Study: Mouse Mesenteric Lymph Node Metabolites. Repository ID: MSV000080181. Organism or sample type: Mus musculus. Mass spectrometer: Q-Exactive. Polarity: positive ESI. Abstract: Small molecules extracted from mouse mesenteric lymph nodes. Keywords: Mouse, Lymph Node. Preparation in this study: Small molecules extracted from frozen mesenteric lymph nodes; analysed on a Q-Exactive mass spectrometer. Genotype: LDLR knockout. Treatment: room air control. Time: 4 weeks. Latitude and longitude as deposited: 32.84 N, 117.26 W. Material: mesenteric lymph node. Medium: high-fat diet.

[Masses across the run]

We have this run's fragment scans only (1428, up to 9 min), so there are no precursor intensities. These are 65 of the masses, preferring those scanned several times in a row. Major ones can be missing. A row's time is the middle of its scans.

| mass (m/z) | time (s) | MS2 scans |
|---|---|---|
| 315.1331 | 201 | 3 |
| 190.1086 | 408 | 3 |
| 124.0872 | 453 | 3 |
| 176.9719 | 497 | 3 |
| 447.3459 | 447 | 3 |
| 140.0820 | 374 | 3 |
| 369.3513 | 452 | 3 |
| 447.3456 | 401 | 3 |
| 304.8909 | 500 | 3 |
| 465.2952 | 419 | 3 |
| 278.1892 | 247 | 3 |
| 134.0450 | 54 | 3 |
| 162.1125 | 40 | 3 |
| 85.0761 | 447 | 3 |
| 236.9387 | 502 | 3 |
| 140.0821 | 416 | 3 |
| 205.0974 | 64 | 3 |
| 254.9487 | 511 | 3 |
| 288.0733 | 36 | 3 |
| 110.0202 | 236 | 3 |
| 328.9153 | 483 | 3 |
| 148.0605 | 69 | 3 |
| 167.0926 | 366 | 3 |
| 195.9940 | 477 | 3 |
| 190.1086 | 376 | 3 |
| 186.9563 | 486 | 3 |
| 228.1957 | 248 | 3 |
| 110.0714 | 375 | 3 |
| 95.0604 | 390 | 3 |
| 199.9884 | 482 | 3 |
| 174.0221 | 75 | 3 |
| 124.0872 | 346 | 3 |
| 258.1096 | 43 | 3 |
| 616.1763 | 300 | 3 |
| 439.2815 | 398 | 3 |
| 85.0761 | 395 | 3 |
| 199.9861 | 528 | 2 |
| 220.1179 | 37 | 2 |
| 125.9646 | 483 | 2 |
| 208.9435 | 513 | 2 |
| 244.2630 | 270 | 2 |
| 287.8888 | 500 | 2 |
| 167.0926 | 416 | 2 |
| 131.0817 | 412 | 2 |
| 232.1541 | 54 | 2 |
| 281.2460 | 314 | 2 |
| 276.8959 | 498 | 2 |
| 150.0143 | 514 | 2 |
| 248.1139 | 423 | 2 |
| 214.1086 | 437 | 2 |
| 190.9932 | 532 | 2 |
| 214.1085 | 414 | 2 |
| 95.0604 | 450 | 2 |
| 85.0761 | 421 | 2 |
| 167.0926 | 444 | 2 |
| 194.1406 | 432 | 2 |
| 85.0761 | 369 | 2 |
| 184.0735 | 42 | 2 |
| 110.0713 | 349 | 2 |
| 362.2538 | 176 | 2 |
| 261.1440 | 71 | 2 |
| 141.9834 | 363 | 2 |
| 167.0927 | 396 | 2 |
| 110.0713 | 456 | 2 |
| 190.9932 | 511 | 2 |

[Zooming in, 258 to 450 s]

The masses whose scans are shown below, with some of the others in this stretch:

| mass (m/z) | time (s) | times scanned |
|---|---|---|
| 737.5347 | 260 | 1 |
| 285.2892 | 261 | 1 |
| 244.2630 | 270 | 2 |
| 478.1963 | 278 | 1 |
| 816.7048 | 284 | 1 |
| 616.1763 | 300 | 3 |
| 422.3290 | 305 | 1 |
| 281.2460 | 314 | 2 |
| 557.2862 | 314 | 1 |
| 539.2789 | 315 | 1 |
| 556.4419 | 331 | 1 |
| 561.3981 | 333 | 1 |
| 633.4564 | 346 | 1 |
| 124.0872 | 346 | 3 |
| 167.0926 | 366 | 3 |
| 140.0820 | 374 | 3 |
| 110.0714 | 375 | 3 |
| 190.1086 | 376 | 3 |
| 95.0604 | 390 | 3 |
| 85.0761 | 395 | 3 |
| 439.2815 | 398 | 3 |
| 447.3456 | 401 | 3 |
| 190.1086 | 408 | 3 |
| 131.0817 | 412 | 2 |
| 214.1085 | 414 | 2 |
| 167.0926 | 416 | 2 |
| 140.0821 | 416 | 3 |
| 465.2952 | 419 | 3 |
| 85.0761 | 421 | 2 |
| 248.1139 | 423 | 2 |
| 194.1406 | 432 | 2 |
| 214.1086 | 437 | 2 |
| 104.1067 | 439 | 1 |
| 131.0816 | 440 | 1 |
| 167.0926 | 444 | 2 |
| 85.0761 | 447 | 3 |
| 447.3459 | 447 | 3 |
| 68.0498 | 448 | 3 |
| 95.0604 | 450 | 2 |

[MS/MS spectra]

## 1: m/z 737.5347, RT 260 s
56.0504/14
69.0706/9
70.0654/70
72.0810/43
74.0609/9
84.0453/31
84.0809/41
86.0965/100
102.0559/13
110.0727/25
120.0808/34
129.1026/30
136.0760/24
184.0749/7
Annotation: Low-mass fragments fit 120.0808 C8H10N+, 86.0965 C5H12N+, 84.0809 C5H10N+, 72.0810 C4H10N+, 70.0654 C4H8N+.

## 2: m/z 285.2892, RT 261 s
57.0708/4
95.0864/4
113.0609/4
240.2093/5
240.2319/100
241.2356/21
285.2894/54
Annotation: Likely N-[3-(Dimethylamino)propyl]dodecanamide, CCCCCCCCCCCC(=O)NCCCN(C)C or a close isomer (C17H36N2O, [M+H]+).

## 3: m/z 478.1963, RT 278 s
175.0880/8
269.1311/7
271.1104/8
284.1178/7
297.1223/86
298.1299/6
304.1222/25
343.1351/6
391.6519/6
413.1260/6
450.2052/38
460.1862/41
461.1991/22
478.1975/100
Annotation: Composition C26H28N3O6+; not identified further.

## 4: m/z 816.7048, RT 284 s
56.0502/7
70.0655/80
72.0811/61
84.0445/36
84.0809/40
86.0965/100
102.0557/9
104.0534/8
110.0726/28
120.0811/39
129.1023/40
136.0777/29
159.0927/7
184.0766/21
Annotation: Best ion formula, uncertain: C51H94NO6+.

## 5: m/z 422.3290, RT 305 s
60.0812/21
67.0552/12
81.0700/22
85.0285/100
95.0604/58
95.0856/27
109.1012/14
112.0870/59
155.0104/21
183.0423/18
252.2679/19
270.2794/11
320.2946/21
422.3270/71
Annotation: Best ion formula, uncertain: C25H44NO4+.

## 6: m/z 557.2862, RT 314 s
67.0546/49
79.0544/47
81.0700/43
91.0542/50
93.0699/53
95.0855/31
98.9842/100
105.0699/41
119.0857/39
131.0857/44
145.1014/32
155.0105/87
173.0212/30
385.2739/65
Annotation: Tentatively the lipid LPG 22:6 (C28H45O9P, [M+H]+).

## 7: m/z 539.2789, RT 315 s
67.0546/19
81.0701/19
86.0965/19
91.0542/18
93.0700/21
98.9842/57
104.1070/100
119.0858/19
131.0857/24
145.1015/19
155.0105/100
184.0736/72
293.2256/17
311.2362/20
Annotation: Appears at about the same time as scan 6, and the two masses fit one molecule, C28H45O9P, as [M+H]+ there and [M+H-H2O]+ here. Without that clue: Low-mass fragments fit 145.1015 C11H13+, 131.0857 C10H11+, 104.1070 C5H14NO+, 93.0700 C7H9+, 67.0546 C5H7+.

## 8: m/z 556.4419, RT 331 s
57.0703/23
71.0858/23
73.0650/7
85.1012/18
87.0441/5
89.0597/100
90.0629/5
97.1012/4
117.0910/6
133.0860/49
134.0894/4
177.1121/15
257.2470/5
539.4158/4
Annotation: Likely Octaethylene glycol monododecyl ether, CCCCCCCCCCCCOCCOCCOCCOCCOCCOCCOCCOCCO or a close isomer (C28H58O9, [M+NH4]+). Class: Organooxygen compounds.

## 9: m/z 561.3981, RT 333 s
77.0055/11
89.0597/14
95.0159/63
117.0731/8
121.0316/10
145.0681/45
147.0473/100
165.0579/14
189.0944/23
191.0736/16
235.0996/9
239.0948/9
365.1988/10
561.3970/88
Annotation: Comes out with scan 8, and the two masses fit one molecule, C28H58O9, as [M+NH4]+ there and [M+Na]+ here. So this ion is probably C28H58NaO9+.

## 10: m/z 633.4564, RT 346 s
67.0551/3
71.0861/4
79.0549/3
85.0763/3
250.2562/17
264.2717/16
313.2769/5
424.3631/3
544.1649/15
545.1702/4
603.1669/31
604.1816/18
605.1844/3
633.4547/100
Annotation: Composition C32H66NaO10+; not identified further. This ion alone may not settle the call.

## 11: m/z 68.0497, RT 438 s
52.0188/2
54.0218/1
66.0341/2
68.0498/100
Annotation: C4H6N+; most likely C4H5N as [M+H]+. No structure assigned.

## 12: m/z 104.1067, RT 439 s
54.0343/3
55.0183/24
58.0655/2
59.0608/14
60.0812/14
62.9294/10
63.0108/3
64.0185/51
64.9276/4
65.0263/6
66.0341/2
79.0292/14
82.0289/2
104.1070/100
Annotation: Composition C5H14NO+; not identified further.

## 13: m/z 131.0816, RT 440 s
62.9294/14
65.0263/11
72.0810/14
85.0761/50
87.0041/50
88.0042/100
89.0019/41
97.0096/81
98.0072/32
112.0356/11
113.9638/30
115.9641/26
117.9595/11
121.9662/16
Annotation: Fragments: 85.0761 C4H9N2+, 72.0810 C4H10N+. Best ion formula, uncertain: C5H11N2O2+. Much of the strong signal is not assigned to this ion.

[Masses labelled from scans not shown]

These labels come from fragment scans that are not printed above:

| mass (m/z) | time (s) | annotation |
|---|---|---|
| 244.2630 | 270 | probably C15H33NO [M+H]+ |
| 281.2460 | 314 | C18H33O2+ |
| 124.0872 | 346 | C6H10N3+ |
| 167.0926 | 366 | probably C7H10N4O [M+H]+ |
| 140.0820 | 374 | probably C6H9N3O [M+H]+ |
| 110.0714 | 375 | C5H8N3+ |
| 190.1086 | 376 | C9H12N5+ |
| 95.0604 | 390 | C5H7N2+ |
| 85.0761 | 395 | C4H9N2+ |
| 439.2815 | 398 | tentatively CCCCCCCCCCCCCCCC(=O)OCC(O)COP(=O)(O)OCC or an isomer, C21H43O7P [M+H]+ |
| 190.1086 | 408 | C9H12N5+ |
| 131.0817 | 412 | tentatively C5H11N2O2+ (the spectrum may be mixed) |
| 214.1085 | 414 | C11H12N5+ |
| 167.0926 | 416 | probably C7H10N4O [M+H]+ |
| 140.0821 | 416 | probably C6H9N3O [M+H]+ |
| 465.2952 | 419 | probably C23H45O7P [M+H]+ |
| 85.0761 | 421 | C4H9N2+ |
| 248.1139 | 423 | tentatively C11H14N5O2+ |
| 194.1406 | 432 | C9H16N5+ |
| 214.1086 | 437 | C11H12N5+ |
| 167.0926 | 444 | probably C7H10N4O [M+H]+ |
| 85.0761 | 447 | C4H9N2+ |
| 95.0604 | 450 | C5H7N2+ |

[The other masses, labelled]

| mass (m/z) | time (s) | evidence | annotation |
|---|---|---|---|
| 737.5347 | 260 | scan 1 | unknown |
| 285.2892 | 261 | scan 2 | likely N-[3-(Dimethylamino)propyl]dodecanamide or an isomer, C17H36N2O [M+H]+, usually a lab contaminant |
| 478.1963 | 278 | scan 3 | C26H28N3O6+ |
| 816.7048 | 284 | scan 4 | tentatively C51H94NO6+ |
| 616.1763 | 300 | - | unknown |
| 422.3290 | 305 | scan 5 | tentatively C25H44NO4+ |
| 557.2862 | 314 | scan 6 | tentatively LPG 22:6, C28H45O9P [M+H]+ |
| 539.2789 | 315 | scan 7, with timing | probably [M+H-H2O]+ of the molecule that gives 557.2862 (tentatively LPG 22:6) |
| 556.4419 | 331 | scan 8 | likely Octaethylene glycol monododecyl ether or an isomer, C28H58O9 [M+NH4]+, usually a lab contaminant |
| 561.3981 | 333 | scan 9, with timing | probably [M+Na]+ of the molecule that gives 556.4419 (likely Octaethylene glycol monododecyl ether or an isomer), usually a lab contaminant |
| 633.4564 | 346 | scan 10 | probably C32H66NaO10+ |
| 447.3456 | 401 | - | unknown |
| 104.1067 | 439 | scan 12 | probably C5H14NO+ |
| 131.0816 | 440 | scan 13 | tentatively C5H11N2O2+ (the spectrum may be mixed) |
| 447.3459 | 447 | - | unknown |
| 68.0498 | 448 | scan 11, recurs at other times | probably C4H5N [M+H]+ (perhaps background, or a peak's tail) |

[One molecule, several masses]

- At 314 s, 2 masses probably come from one molecule, tentatively LPG 22:6 (C28H45O9P): 557.2862 [M+H]+ and 539.2789 [M+H-H2O]+.
- At 331 s, 2 masses probably come from one molecule, likely Octaethylene glycol monododecyl ether or an isomer (C28H58O9), usually a lab contaminant: 556.4419 [M+NH4]+ and 561.3981 [M+Na]+.